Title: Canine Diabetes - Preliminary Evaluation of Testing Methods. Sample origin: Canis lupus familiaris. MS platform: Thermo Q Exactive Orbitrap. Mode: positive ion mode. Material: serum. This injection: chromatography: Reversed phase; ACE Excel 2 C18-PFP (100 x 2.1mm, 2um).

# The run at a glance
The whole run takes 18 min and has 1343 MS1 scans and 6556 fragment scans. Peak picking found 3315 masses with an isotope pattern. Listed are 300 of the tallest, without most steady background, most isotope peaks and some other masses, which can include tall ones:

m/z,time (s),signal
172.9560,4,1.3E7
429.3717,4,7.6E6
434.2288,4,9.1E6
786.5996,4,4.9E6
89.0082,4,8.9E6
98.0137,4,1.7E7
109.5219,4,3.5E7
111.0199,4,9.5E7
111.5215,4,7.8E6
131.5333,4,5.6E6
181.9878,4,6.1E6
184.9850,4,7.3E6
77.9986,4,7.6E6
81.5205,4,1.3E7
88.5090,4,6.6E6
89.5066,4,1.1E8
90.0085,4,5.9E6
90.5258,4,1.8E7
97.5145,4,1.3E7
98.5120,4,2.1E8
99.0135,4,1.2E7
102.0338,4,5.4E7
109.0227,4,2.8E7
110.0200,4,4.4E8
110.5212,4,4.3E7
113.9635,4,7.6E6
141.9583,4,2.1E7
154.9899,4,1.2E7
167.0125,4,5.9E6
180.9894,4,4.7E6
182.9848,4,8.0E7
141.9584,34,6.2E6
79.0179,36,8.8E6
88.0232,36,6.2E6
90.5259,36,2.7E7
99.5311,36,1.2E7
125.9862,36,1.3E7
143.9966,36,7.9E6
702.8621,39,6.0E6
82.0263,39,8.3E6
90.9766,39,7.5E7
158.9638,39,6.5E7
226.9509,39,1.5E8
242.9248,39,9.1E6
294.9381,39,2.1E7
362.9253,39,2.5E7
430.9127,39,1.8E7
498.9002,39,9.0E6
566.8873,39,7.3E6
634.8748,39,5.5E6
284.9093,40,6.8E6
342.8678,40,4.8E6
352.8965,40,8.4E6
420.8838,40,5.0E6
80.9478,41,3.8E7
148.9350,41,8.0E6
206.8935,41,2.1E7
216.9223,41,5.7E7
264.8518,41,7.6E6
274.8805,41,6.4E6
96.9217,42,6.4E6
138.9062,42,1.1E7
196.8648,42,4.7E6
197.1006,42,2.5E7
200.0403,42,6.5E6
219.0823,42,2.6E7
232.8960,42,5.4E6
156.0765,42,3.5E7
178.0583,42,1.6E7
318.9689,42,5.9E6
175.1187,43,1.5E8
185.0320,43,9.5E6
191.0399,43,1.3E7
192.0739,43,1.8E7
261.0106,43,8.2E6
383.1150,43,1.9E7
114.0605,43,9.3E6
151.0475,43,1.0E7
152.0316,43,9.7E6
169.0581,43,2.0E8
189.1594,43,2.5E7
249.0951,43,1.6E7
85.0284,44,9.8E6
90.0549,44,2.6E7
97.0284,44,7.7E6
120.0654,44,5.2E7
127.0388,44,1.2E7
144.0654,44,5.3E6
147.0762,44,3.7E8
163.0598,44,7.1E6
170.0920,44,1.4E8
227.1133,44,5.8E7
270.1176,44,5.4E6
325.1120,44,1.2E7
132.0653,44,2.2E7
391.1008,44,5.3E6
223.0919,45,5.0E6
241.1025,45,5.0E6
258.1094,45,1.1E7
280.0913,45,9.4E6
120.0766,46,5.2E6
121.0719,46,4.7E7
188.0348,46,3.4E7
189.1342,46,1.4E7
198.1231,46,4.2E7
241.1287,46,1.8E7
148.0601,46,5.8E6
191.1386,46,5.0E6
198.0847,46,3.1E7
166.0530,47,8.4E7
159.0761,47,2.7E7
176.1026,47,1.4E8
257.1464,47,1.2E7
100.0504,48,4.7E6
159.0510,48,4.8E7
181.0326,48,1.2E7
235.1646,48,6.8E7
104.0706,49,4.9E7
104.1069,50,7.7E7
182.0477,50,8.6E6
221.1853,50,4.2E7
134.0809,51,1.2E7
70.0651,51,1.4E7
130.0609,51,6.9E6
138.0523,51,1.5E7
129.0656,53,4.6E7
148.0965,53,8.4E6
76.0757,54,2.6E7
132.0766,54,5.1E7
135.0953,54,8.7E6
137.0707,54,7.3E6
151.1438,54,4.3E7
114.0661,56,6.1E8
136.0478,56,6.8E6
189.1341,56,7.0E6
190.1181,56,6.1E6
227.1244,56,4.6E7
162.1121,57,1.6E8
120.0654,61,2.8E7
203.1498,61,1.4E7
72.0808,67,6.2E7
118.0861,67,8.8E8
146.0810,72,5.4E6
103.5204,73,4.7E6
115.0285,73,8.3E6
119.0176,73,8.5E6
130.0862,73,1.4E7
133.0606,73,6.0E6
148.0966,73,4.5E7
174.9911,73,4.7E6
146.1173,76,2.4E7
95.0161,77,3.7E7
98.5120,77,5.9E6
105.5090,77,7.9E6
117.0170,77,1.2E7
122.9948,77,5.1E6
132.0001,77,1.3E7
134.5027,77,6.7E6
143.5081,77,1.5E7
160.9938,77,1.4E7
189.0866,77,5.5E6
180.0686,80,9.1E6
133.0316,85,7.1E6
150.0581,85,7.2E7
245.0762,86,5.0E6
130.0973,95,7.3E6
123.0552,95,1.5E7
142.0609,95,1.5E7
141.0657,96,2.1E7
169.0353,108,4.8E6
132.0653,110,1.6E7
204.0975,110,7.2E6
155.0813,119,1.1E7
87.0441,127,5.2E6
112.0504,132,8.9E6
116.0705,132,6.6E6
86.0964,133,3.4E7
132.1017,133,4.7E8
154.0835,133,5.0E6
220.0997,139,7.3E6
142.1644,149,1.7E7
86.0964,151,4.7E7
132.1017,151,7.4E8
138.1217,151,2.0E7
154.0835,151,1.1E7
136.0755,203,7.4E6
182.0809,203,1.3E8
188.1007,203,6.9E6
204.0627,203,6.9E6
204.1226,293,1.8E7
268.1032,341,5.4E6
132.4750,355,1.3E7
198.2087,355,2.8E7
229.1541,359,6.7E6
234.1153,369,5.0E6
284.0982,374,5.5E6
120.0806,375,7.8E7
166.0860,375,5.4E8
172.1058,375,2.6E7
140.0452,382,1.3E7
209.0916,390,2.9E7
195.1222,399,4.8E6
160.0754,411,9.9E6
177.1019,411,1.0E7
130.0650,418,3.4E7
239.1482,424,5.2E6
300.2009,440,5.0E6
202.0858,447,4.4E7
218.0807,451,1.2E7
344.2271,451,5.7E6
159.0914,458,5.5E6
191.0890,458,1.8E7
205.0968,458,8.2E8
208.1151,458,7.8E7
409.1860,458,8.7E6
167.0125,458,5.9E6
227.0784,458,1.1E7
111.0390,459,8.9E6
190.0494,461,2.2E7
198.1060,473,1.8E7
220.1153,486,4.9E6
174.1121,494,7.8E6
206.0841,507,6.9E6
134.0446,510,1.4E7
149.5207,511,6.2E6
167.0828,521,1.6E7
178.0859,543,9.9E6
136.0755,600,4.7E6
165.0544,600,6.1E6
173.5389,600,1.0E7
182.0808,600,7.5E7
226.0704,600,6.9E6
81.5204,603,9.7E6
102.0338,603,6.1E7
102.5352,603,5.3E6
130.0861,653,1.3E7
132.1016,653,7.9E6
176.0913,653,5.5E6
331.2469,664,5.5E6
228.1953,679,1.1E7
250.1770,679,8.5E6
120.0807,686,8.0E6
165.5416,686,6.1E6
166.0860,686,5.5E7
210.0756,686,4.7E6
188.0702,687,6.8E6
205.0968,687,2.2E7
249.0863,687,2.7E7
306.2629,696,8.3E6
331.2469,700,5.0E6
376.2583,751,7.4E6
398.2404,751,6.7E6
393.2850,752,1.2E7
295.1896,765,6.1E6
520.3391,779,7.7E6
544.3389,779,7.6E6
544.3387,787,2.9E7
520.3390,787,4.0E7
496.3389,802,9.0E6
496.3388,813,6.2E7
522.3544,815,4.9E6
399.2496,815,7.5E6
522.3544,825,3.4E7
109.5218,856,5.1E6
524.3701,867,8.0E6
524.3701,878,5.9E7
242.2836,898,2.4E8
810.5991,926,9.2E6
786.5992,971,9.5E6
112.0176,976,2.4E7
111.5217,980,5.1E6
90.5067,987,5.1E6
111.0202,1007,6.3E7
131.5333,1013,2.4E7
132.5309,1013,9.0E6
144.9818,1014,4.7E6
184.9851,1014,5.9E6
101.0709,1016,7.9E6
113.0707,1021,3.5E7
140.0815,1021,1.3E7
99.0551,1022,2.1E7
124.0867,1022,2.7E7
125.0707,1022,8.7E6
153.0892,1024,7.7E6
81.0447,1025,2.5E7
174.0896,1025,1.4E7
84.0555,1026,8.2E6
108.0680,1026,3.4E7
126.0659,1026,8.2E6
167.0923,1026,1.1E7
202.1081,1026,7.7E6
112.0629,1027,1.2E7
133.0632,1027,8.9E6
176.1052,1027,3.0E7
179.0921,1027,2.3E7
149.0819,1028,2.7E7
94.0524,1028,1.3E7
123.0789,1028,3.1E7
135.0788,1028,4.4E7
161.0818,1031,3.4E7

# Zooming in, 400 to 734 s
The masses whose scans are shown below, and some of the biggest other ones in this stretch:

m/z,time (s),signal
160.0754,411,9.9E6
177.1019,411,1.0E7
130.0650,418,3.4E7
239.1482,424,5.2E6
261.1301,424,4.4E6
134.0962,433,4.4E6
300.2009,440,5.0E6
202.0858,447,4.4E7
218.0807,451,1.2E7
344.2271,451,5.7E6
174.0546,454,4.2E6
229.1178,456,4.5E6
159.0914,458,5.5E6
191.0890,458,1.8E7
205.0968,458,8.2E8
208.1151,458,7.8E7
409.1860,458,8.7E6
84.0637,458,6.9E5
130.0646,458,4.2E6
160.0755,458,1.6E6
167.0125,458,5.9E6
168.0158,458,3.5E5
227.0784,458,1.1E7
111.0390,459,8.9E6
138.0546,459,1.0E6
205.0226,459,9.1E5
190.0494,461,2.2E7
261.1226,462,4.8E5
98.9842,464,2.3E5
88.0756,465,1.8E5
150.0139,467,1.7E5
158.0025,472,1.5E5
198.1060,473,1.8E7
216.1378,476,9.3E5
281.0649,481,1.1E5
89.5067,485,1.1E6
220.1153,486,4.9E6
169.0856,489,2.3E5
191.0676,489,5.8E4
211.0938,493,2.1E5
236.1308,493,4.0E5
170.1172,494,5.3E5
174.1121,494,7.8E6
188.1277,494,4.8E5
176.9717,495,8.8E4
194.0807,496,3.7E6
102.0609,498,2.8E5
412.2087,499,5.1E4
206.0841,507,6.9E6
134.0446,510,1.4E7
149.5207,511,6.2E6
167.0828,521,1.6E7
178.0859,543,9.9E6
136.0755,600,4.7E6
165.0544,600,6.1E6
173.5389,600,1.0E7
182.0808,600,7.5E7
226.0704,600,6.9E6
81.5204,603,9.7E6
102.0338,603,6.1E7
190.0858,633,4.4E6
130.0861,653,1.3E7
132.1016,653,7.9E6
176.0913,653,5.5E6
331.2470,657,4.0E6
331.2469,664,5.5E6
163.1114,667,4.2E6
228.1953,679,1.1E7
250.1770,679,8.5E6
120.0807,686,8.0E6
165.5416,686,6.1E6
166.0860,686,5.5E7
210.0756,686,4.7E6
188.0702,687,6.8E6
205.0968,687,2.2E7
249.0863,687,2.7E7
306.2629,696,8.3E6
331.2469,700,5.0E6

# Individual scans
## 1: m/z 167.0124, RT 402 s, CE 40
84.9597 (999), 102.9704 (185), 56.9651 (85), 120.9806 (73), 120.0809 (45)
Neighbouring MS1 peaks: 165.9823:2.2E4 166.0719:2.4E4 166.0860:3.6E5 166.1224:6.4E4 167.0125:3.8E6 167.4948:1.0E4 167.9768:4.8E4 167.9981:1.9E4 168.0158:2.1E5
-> Reads as calcium adduct ion (CaC5H7N2O2+). Confidence 0.86.

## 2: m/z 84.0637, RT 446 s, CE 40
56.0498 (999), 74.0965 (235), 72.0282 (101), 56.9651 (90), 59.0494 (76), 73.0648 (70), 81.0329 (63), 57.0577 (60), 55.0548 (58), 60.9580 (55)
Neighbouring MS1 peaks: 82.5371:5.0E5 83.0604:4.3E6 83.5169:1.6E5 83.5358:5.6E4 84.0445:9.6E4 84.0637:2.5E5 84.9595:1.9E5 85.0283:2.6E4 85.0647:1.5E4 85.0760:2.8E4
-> C4H7N2+; most likely C4H6N2 as [M+H]+. No structure assigned. The selected precursor is its M+1 isotope peak. Confidence 0.71. The spectrum may be mixed.

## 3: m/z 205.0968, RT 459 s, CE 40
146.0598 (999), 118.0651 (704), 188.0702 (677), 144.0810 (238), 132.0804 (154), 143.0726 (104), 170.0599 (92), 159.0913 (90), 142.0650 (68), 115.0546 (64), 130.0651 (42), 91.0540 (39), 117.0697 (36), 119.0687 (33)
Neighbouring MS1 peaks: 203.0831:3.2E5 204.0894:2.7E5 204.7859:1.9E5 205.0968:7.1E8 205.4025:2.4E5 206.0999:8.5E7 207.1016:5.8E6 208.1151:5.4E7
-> C11H12N2O2, seen as [M+H]+. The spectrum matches Tryptophan, NC(Cc1c[nH]c2ccccc12)C(=O)O (MSI level 2). Stereochemistry is not determined.

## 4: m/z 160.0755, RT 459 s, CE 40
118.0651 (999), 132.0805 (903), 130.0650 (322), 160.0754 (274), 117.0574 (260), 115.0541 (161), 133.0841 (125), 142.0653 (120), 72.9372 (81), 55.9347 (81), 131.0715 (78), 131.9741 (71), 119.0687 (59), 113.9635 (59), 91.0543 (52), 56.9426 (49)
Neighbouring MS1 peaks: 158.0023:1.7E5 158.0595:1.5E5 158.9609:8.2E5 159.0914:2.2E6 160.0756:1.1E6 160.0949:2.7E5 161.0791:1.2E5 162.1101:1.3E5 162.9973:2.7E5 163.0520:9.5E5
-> Peaks explained: 142.0653 C10H8N+, 132.0805 C9H10N+, 130.0650 C9H8N+, 118.0651 C8H8N+, 115.0541 C9H7+, 91.0543 C7H7+. C10H10NO+; most likely C10H9NO as [M+H]+. No structure assigned. Confidence 0.93.
Structure candidates for C10H9NO [M+H]+, most likely first: Indole-3-acetaldehyde, O=CCc1c[nH]c2ccccc12 (0.28) | none of these (0.72)

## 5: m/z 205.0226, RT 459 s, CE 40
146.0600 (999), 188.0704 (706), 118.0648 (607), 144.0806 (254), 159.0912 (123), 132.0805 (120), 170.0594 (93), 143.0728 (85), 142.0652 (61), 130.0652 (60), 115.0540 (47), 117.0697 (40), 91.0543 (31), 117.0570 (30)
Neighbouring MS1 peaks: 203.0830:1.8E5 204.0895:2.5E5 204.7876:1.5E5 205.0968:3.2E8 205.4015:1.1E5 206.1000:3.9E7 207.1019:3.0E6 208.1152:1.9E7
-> Not annotated. The spectrum may be mixed.

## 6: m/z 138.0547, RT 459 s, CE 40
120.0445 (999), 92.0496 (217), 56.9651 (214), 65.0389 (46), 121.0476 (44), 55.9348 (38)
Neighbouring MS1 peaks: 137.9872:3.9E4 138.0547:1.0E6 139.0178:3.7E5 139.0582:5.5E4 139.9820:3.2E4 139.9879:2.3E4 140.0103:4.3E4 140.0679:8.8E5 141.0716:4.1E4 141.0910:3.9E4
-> The ion is C7H8NO2+. Confidence 1.00.

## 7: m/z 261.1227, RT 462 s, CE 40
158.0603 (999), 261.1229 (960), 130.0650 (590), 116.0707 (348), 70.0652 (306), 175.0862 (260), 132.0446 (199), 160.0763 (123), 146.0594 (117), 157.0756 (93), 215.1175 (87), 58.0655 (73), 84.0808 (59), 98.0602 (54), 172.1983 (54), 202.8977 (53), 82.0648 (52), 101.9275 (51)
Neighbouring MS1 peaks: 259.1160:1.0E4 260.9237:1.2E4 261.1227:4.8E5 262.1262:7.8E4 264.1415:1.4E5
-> The ion is C14H17N2O3+. Confidence 0.91. Class: Carboxylic acids and derivatives.

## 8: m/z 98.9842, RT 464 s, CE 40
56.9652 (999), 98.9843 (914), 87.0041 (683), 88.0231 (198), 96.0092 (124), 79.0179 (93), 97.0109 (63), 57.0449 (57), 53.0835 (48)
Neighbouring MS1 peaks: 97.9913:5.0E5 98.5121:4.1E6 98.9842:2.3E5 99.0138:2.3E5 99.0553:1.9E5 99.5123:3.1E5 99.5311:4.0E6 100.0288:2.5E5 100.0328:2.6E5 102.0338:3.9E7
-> Ion formula probably C2H4KO2+. The call may need more than this one scan. Much of the strong signal is not assigned to this ion. The spectrum may be mixed.

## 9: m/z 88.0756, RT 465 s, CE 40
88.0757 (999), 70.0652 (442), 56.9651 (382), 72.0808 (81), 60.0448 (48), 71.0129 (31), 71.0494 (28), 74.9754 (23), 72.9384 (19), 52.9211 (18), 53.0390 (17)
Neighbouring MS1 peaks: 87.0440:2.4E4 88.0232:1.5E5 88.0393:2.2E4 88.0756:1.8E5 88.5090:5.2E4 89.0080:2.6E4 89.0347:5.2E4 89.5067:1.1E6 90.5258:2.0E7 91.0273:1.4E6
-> Assigned product ions: 71.0494 C4H7O+, 70.0652 C4H8N+, 60.0448 C2H6NO+. C4H10NO+; most likely C4H9NO as [M+H]+. No structure assigned. Confidence 0.96.
Structure candidates for C4H9NO [M+H]+, most likely first: Morpholine, C1COCCN1 (0.22) | 2-(1-Aziridinyl)ethanol, OCCN1CC1 (0.10) | Dimethylacetamide, CC(=O)N(C)C (0.10) | 1-hydroxypyrrolidine, ON1CCCC1 (0.04) | none of these (0.54)

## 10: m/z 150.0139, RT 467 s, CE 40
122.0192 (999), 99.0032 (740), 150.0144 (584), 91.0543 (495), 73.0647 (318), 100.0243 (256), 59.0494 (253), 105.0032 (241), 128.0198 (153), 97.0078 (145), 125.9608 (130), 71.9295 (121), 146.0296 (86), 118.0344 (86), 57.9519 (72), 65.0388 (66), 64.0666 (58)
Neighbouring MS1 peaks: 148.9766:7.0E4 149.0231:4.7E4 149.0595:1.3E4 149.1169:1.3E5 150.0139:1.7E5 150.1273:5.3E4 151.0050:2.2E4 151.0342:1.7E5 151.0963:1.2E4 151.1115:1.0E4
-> Precursor loses CO to 122.0192.

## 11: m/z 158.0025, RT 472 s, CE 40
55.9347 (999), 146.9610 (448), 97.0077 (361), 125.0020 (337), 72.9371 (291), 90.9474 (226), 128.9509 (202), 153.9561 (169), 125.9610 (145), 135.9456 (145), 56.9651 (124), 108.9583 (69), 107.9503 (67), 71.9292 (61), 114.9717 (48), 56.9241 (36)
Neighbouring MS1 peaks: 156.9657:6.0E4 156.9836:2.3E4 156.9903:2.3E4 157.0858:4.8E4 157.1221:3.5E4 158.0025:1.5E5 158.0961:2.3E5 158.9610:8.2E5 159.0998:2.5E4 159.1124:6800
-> Reads as inorganic or metal-containing ion. Confidence 0.80. The spectrum may be mixed.

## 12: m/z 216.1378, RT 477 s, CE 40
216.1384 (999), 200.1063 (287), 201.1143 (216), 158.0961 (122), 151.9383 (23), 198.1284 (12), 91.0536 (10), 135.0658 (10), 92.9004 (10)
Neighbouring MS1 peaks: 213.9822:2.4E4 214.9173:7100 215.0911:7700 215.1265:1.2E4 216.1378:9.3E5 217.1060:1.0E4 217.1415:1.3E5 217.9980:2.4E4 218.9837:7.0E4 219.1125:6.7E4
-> Fragment formulas: 200.1063 C13H14NO+, 158.0961 C11H12N+. The ion is C14H18NO+. Confidence 0.99.

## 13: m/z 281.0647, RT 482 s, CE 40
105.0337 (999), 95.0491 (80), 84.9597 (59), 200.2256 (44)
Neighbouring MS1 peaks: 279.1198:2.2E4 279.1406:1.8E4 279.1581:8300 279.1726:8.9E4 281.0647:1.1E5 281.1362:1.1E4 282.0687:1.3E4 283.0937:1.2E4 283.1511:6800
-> Fragment formulas: 105.0337 C7H5O+, 95.0491 C6H7O+. Ion formula probably C13H13O7+. Confidence 0.64.

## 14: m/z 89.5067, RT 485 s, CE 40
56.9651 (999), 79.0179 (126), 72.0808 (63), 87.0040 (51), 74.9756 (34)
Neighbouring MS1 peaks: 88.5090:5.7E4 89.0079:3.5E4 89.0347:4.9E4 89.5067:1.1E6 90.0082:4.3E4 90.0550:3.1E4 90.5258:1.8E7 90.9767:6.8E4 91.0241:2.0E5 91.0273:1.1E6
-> No annotation.

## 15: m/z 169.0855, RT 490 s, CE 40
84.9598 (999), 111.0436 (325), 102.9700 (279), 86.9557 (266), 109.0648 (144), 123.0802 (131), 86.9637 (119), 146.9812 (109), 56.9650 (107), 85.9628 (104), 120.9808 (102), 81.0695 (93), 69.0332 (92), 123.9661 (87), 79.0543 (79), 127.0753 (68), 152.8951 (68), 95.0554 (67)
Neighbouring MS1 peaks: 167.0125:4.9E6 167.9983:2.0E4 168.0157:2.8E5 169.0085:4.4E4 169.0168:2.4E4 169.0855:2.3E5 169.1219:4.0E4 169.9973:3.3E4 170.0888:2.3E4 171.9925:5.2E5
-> Ion formula probably C9H13O3+. Much of the strong signal is not assigned to this ion.

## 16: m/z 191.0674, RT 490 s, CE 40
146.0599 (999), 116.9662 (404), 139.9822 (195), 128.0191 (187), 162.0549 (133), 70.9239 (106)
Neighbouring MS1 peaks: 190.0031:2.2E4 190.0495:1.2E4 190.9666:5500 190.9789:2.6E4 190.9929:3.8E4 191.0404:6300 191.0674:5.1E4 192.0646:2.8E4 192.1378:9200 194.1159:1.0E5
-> Ion formula probably C9H12NaO3+. Another ion of the same compound would help confirm this. Much of the strong signal is not assigned to this ion. The spectrum may be mixed.

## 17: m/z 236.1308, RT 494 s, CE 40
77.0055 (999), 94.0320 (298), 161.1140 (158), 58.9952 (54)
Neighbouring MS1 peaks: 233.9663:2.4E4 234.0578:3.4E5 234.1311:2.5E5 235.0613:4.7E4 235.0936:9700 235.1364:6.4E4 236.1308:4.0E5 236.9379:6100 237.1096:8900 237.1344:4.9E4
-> Ion formula probably C10H22NO3S+. Confidence 0.71.

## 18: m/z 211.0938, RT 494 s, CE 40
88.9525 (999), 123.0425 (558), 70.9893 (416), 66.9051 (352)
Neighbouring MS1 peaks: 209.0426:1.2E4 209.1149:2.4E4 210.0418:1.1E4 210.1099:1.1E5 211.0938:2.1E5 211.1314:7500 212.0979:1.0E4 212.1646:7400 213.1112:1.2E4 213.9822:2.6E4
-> Ion formula probably C9H16NaO4+. Much of the strong signal is not assigned to this ion.

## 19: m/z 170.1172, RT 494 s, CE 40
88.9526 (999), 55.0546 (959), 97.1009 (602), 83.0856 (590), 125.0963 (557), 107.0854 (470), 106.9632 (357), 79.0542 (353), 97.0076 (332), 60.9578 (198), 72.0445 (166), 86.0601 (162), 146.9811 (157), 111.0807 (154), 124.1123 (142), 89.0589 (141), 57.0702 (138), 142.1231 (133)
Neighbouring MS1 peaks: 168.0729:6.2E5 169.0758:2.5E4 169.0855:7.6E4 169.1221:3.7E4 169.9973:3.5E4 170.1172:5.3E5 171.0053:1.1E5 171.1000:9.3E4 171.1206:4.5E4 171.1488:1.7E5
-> The ion is C9H16NO2+. Confidence 1.00.
Structure candidates for C9H17NO3 [M+H-H2O]+, most likely first: 9-amino-9-oxononanoic acid, NC(=O)CCCCCCCC(=O)O (0.11) | none of these (0.89)

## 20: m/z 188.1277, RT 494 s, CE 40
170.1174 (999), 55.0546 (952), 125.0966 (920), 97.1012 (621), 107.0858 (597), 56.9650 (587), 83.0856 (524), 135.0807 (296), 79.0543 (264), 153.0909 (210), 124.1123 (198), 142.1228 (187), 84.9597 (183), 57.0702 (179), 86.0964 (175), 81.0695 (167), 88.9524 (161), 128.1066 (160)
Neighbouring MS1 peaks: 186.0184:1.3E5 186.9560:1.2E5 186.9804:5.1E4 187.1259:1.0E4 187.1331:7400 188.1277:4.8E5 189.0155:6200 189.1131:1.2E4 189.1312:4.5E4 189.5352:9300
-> C9H18NO3+; most likely C9H17NO3 as [M+H]+. No structure assigned. Confidence 0.90. Class: Fatty Acyls.
Structure candidates for C9H17NO3 [M+H]+, most likely first: 9-amino-9-oxononanoic acid, NC(=O)CCCCCCCC(=O)O (0.41) | none of these (0.59)

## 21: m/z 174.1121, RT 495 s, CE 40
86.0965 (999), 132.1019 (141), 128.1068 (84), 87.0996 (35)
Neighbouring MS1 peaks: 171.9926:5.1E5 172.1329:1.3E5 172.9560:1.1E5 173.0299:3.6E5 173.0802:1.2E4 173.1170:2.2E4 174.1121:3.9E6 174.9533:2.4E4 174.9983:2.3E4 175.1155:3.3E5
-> Assigned ions: 132.1019 C6H14NO2+, 128.1068 C7H14NO+, 86.0965 C5H12N+. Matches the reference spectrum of N-acetyl-l-leucine. Formula C8H15NO3, ion [M+H]+, structure CC(=O)NC(CC(C)C)C(=O)O. The isomer N-Acetyl-D-allo-isoleucine (CCC(C)C(NC(C)=O)C(=O)O) fits about as well.

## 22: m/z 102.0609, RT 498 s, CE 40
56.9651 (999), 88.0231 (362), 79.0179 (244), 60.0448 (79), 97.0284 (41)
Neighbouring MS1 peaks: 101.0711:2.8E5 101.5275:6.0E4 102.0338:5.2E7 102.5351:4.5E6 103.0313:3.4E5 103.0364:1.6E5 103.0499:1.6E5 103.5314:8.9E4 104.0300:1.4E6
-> Unassigned. The spectrum may be mixed.

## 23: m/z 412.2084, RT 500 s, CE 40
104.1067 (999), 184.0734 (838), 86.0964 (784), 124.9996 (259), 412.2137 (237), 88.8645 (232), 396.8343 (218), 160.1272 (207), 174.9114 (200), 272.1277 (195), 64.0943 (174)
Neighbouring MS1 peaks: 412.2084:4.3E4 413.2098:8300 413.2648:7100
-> Tentatively the lipid LPC 9:1;O (C17H34NO8P, [M+H]+). Confidence 0.72.

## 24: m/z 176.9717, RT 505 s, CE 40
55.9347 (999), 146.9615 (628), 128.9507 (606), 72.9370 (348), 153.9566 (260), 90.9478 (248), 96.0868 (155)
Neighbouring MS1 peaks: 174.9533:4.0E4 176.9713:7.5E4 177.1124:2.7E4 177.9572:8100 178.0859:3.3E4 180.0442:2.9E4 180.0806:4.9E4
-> Reads as inorganic or metal-containing ion. Confidence 0.80.

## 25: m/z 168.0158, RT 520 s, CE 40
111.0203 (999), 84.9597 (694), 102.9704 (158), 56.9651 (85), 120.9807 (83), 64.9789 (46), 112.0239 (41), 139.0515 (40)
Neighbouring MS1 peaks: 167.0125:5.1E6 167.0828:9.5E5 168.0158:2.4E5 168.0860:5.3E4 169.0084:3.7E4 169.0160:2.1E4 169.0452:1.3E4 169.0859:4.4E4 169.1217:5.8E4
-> Reads as inorganic or metal-containing ion. This scan alone may not settle the call. Confidence 0.78.

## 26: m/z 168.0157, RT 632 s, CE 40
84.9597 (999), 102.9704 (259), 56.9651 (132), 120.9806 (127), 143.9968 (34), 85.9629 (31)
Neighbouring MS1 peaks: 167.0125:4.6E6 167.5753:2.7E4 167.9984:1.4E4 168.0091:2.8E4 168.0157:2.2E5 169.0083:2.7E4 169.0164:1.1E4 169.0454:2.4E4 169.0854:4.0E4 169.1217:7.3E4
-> Reads as inorganic or metal-containing ion. Confidence 0.80.

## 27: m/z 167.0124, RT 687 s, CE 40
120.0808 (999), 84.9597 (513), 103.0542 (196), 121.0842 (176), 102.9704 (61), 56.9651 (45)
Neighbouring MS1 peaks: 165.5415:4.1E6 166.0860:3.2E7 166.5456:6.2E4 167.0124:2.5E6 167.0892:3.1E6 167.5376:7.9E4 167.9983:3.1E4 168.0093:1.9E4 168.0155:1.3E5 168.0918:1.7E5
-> Reads as calcium adduct ion (CaC5H7N2O2+). This scan alone may not settle the call. Confidence 0.84. The spectrum may be mixed.

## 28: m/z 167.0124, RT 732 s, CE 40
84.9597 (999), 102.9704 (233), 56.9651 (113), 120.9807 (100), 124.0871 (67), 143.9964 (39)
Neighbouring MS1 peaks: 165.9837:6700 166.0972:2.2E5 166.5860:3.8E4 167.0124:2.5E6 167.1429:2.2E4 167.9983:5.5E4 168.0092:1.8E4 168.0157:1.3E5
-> Reads as inorganic or metal-containing ion. Confidence 0.80.

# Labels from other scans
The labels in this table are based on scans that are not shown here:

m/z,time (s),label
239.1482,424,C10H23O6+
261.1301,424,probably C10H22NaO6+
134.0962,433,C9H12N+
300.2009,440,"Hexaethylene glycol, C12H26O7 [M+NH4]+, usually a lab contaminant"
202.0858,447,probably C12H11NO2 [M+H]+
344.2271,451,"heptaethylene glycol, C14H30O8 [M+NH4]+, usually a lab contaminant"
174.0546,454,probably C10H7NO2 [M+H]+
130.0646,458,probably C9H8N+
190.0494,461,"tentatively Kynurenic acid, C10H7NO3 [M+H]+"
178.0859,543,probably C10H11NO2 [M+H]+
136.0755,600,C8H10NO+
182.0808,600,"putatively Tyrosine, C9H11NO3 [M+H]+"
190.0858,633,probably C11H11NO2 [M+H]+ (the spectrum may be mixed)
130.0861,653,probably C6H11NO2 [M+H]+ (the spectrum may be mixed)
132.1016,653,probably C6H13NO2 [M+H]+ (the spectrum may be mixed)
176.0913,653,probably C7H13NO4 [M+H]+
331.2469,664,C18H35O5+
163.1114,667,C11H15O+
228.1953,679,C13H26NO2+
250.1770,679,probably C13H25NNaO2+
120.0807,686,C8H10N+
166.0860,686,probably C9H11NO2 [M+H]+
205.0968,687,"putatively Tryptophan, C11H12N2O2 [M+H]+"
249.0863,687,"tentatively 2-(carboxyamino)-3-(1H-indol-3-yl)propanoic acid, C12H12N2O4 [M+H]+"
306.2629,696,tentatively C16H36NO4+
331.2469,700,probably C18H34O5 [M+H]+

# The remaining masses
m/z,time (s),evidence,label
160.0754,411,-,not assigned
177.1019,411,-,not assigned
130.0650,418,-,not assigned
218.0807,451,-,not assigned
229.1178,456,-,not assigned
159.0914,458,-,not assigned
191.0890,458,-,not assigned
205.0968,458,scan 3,"putatively Tryptophan, C11H12N2O2 [M+H]+"
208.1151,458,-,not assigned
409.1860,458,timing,probably [2M+H]+ of the molecule that gives 205.0968 (putatively Tryptophan)
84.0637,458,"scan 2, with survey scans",probably an isotope peak of 83.0603
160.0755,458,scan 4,probably C10H9NO [M+H]+
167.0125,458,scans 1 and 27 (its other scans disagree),probably a calcium adduct ion
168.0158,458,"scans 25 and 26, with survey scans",probably an isotope peak of 167.0125
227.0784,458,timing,probably [M+Na]+ of the molecule that gives 205.0968 (putatively Tryptophan)
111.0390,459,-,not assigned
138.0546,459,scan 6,C7H8NO2+
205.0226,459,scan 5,not assigned
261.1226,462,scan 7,C14H17N2O3+
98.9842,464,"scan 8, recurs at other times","tentatively C2H4KO2+ (the spectrum may be mixed) (perhaps background, or a peak's tail)"
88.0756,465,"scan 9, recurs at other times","probably C4H9NO [M+H]+ (perhaps background, or a peak's tail)"
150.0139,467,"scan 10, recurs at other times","not assigned (perhaps background, or a peak's tail)"
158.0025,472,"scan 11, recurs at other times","probably an inorganic or metal-containing ion (perhaps background, or a peak's tail)"
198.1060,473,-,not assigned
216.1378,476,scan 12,C14H18NO+
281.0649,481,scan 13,tentatively C13H13O7+
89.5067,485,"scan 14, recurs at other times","not assigned (perhaps background, or a peak's tail)"
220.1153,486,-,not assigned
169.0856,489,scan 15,tentatively C9H13O3+ (the spectrum may be mixed)
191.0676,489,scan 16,tentatively C9H12NaO3+ (the spectrum may be mixed)
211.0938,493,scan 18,tentatively C9H16NaO4+ (the spectrum may be mixed)
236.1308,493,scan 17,tentatively C10H22NO3S+
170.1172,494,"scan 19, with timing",probably [M+H-H2O]+ of the molecule that gives 188.1277 (C9H17NO3)
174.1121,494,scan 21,"putatively N-acetyl-l-leucine or an isomer, C8H15NO3 [M+H]+"
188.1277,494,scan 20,probably C9H17NO3 [M+H]+
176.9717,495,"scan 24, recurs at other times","probably an inorganic or metal-containing ion (perhaps background, or a peak's tail)"
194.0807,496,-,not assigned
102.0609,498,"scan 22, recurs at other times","not assigned (perhaps background, or a peak's tail)"
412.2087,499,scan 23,"tentatively LPC 9:1;O, C17H34NO8P [M+H]+"
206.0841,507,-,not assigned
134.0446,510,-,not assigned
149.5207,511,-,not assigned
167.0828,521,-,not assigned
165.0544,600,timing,probably [M+H-NH3]+ of the molecule that gives 182.0808 (putatively Tyrosine)
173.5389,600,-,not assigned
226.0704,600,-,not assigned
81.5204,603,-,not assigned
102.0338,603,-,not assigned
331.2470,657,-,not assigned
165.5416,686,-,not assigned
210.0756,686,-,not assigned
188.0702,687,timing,probably [M+H-NH3]+ of the molecule that gives 205.0968 (putatively Tryptophan)

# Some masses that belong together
- At 458 s, 3 masses probably come from one molecule, putatively Tryptophan (C11H12N2O2): 205.0968 [M+H]+, 227.0784 [M+Na]+ and 409.1860 [2M+H]+.
- At 494 s, 2 masses probably come from one molecule, C9H17NO3: 188.1277 [M+H]+ and 170.1172 [M+H-H2O]+.
- At 600 s, 2 masses probably come from one molecule, putatively Tyrosine (C9H11NO3): 182.0808 [M+H]+ and 165.0544 [M+H-NH3]+.
- At 687 s, 2 masses probably come from one molecule, putatively Tryptophan (C11H12N2O2): 205.0968 [M+H]+ and 188.0702 [M+H-NH3]+.